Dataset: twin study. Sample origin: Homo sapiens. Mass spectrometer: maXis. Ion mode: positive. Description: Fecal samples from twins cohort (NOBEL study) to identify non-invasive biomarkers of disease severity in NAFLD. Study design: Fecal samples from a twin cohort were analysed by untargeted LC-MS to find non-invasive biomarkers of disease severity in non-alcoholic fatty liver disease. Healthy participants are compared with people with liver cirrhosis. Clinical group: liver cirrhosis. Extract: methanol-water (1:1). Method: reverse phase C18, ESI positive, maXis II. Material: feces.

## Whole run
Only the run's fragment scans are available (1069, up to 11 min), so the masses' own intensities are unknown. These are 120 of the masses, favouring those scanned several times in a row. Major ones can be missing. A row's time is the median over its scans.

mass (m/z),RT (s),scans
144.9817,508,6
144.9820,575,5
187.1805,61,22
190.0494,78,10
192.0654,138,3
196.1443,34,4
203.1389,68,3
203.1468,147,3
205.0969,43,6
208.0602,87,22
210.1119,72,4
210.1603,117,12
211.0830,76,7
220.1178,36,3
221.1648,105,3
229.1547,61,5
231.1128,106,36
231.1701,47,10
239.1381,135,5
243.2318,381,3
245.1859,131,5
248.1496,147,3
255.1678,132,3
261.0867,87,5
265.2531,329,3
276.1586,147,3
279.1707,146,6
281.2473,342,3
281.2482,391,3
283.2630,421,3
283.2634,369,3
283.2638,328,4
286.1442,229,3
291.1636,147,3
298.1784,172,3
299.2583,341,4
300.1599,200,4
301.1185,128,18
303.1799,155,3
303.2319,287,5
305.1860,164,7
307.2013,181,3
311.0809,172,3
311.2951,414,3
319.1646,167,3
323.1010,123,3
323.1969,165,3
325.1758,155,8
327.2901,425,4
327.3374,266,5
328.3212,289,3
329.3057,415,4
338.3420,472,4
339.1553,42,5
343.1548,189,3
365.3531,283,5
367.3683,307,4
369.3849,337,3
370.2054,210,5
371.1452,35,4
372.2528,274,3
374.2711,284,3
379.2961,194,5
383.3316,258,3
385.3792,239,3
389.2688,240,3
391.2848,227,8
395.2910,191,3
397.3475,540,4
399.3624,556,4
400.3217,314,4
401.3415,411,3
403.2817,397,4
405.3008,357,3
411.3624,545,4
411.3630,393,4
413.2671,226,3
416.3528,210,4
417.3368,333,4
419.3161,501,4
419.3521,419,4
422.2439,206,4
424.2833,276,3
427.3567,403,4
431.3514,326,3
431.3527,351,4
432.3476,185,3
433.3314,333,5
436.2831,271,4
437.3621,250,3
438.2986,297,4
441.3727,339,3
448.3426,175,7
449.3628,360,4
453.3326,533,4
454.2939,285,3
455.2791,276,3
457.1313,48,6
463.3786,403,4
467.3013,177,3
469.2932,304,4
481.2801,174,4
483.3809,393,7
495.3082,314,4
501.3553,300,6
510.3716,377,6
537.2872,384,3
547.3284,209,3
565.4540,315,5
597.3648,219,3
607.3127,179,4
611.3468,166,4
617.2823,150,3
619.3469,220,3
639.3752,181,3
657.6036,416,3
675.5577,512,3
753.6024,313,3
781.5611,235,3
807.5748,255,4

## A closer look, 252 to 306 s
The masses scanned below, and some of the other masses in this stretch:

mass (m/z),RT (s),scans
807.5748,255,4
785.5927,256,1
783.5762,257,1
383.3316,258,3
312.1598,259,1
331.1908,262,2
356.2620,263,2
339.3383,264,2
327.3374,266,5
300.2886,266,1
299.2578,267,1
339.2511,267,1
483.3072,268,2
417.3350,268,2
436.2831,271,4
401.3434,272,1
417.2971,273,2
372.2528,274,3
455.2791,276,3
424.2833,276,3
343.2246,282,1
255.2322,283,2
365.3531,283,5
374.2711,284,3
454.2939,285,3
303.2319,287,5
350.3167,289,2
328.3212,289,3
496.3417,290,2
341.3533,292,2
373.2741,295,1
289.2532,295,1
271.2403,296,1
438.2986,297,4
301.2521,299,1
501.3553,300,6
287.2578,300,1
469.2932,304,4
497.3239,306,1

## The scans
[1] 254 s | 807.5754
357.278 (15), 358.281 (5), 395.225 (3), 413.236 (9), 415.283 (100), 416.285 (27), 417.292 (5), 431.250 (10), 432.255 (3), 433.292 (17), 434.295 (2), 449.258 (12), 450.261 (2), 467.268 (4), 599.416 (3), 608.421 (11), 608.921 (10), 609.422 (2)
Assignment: The ion is C48H80NaO8+. This scan alone may not settle the call.
Peak formulas, by exact mass: 357.278 C24H37O2+ | 415.283 C26H39O4+

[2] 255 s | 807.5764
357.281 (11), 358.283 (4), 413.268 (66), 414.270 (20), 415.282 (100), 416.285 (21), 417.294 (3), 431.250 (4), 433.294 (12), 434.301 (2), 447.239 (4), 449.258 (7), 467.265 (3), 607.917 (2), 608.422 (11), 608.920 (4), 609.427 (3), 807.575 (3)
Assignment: The ion is C48H80NaO8+. Class: Steroids and steroid derivatives.
Peak formulas, by exact mass: 413.268 C26H37O4+ | 433.294 C26H41O5+ | 807.575 precursor

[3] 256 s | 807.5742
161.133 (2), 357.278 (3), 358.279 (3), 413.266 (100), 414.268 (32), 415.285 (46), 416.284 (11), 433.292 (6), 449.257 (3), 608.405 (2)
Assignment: The ion is C48H80NaO8+. Class: Steroids and steroid derivatives.
Structure candidates for C24H40O4 [2M+Na]+, most likely first: ChenoDeoxyCholic acid, CC(CCC(=O)O)C1CCC2C3C(O)CC4CC(O)CCC4(C)C3CCC12C: 0.12 | Hyodeoxycholic acid, CC(CCC(=O)O)C1CCC2C3CC(O)C4CC(O)CCC4(C)C3CCC12C: 0.09 | CC(CCC(=O)O)C1CCC2C3CCC4CC(O)CCC4(C)C3C(O)CC12C: 0.07 | Isodeoxycholic acid, CC(CCC(=O)O)C1CCC2C3C(O)CC4CCCCC4(C)C3CC(O)C12C: 0.03 | not listed: 0.69

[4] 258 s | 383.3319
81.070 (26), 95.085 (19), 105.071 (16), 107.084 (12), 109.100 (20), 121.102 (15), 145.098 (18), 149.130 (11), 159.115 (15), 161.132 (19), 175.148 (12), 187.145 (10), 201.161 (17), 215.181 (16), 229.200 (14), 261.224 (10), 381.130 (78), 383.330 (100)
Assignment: Ion formula probably C27H43O+.

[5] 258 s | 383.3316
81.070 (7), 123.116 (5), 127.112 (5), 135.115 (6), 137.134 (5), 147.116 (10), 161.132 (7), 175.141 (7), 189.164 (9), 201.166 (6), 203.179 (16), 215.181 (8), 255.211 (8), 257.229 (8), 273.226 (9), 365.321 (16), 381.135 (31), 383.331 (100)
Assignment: The ion is C27H43O+.

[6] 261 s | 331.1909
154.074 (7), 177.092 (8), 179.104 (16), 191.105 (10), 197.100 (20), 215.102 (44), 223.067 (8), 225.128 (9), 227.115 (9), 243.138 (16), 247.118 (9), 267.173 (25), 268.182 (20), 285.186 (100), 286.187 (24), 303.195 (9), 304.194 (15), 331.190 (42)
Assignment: The ion is C20H27O4+.

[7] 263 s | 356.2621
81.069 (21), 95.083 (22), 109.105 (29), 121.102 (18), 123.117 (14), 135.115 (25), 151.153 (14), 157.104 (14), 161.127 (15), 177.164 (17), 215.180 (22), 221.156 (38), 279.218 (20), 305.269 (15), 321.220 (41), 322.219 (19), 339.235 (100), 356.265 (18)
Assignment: Ion formula probably C20H38NO2S+.
Peak formulas, by exact mass: 81.069 C6H9+ | 123.117 C9H15+ | 157.104 C9H17S+ | 177.164 C13H21+ | 221.156 C11H25O2S+ | 279.218 C17H29NO2+• | 322.219 C19H32NOS+ | 339.235 C20H35O2S+ (NH3 lost) | 356.265 precursor

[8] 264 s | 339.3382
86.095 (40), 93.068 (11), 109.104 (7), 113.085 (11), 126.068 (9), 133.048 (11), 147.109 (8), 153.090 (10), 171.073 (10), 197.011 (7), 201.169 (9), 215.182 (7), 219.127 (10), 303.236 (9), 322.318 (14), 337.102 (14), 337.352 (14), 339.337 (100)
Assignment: Ion formula probably C21H43N2O+. This scan alone may not settle the call.

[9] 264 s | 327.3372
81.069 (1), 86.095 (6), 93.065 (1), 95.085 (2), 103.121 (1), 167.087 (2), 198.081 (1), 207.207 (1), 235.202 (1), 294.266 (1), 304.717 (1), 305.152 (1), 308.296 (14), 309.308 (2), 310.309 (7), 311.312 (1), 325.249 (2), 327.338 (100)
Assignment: Ion formula probably C20H43N2O+. This scan alone may not settle the call.

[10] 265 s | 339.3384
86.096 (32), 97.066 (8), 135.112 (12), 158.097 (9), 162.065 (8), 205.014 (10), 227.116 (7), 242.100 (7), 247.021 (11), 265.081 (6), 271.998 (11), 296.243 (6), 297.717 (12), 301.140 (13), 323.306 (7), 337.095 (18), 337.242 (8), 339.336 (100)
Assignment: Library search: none. No confident formula. Fragments with one fitting formula: 135.112 C5H15N2O2+, 86.096 C5H12N+. Possible markers: 86.096 (leucine or isoleucine immonium).

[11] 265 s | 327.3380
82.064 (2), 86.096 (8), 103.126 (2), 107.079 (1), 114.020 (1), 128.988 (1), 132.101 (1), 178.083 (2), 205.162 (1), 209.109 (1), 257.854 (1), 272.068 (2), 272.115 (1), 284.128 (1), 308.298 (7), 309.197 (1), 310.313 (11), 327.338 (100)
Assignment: Ion formula probably C20H43N2O+. This scan alone may not settle the call.

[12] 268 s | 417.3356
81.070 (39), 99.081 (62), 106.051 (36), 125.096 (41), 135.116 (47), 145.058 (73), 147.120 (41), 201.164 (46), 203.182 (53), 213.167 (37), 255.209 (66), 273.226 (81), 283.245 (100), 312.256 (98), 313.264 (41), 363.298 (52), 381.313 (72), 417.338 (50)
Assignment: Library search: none. No confident formula. Precursor loses 2 H2O to 381.313. Fragments with one fitting formula: 135.116 C10H15+, 99.081 C6H11O+, 81.070 C6H9+.

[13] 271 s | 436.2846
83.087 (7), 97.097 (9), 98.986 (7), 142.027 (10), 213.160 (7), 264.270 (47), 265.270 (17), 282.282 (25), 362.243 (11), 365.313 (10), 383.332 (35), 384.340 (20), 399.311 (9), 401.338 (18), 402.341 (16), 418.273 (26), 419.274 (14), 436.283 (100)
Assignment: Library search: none. No confident formula. Precursor loses H2O to 418.273.

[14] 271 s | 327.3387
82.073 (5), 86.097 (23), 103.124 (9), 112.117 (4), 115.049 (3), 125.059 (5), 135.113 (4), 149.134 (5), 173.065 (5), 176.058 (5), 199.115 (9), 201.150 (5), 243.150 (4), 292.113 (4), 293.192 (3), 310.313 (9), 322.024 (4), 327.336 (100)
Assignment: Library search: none. No confident formula. Fragments with one fitting formula: 115.049 C4H7N2O2+.

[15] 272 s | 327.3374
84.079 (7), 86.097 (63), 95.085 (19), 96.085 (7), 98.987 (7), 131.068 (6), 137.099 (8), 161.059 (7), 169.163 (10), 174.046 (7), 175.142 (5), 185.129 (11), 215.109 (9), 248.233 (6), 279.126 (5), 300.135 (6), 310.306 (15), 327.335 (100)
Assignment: [M+H]+ of C20H42N2O; probably palmitoylputrescine, CCCCCCCCCCCCCCCC(=O)NCCCCN or a near isomer.

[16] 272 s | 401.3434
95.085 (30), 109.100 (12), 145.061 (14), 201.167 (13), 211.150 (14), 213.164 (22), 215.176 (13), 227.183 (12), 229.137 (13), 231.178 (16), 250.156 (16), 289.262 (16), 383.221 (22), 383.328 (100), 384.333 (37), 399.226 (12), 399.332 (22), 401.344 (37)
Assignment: The ion is C27H45O2+. This scan alone may not settle the call. Much of the strong signal is not assigned to this ion.

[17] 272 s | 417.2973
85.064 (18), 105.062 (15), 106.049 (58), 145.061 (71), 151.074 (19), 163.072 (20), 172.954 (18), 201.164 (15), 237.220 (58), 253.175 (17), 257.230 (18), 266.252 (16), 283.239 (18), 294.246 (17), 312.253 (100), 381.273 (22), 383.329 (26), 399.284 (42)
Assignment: Ion formula probably C21H41N2O6+. This scan alone may not settle the call.
Peak formulas, by exact mass: 85.064 C5H9O+ | 106.049 C3H8NO3+ | 145.061 C5H9N2O3+ | 151.074 C9H11O2+ | 201.164 C15H21+ | 237.220 C16H29O+ | 253.175 C10H25N2O5+ | 312.253 C18H34NO3+ | 381.273 C21H37N2O4+ (2 H2O lost) | 399.284 C21H39N2O5+ (H2O lost)

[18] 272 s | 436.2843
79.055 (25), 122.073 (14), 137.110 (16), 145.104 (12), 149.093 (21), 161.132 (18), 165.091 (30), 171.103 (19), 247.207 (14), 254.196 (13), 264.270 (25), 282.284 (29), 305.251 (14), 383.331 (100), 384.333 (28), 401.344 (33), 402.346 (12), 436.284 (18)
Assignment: Ion formula probably C21H43NO6P+. This scan alone may not settle the call.

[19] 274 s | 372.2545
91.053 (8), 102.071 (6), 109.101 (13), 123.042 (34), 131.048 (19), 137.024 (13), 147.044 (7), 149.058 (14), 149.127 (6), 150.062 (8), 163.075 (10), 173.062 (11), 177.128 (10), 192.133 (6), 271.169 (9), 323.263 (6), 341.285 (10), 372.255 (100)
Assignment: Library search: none. No confident formula. Fragments with one fitting formula: 109.101 C8H13+.

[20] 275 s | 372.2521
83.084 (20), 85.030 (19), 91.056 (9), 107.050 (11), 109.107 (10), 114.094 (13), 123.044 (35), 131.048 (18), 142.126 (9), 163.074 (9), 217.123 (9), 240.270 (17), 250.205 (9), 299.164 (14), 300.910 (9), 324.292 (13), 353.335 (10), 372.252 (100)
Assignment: Ion formula probably C23H34NO3+. This scan alone may not settle the call.

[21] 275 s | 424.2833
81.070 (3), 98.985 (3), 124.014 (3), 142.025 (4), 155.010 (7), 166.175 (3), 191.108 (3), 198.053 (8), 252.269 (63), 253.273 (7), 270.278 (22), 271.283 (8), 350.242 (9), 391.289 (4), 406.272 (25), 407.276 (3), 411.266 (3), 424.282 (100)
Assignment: Tentatively the lipid LPE O-15:1 (C20H42NO6P, [M+H]+).
Peak formulas, by exact mass: 81.070 C6H9+ | 98.985 H4O4P+ | 142.025 C2H9NO4P+ | 155.010 C3H8O5P+ | 198.053 C5H13NO5P+ | 252.269 C17H34N+ | 270.278 C17H36NO+ | 424.282 precursor

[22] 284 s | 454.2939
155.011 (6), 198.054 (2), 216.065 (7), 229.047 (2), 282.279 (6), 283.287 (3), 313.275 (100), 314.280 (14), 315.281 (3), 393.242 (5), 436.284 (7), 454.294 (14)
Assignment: Lipid LPE 16:0 (C21H44NO7P, [M+H]+), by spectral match. Branching and the place of the chain on the backbone are not determined. (lysophosphatidylethanolamine).
Peak formulas, by exact mass: 282.279 C18H36NO+ | 454.294 precursor

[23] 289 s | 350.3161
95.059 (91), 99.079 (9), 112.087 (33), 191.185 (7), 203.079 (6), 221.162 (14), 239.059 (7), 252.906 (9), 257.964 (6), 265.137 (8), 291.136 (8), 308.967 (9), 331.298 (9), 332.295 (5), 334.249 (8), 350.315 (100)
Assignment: Ion formula probably C21H40N3O+.
Peak formulas, by exact mass: 95.059 C5H7N2+ | 99.079 C6H11O+ | 112.087 C5H10N3+ | 331.298 C21H37N3+• | 350.315 precursor

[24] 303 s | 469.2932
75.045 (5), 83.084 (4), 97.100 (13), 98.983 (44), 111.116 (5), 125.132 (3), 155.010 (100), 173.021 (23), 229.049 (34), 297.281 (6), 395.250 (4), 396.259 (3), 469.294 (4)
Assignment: Lipid LPG O-16:1 (C22H45O8P, [M+H]+); chains and positions are not fixed.
Peak formulas, by exact mass: 97.100 C7H13+ | 98.983 H4O4P+ | 111.116 C8H15+ | 155.010 C3H8O5P+ | 173.021 C3H10O6P+ | 469.294 precursor

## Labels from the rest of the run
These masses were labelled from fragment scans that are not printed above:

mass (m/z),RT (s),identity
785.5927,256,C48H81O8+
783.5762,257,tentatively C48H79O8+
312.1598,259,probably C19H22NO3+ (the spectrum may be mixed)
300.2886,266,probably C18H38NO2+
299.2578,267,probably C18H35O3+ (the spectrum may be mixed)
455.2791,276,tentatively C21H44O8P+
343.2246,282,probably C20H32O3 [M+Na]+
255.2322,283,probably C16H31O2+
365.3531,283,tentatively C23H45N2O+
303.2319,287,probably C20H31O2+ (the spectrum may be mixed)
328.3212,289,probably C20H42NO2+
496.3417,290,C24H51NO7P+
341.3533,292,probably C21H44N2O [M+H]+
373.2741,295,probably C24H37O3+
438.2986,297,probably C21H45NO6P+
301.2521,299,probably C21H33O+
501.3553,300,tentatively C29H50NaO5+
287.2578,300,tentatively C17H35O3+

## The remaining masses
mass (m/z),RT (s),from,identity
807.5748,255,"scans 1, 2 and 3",probably C48H80NaO8+
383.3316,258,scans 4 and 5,tentatively C27H43O+
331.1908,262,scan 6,probably C20H27O4+
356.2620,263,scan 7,tentatively C20H38NO2S+
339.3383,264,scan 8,tentatively C21H43N2O+
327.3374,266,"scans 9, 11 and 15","likely palmitoylputrescine or an isomer, C20H42N2O [M+H]+"
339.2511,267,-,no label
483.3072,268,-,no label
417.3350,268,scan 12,no label
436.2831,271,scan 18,tentatively C21H43NO6P+
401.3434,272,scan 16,probably C27H45O2+ (the spectrum may be mixed)
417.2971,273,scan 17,tentatively C21H41N2O6+
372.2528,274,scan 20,tentatively C23H34NO3+
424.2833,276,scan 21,"tentatively LPE O-15:1, C20H42NO6P [M+H]+"
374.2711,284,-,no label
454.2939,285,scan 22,"putatively LPE 16:0, C21H44NO7P [M+H]+"
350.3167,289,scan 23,tentatively C21H40N3O+
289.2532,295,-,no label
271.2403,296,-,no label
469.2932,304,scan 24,"LPG O-16:1, C22H45O8P [M+H]+"
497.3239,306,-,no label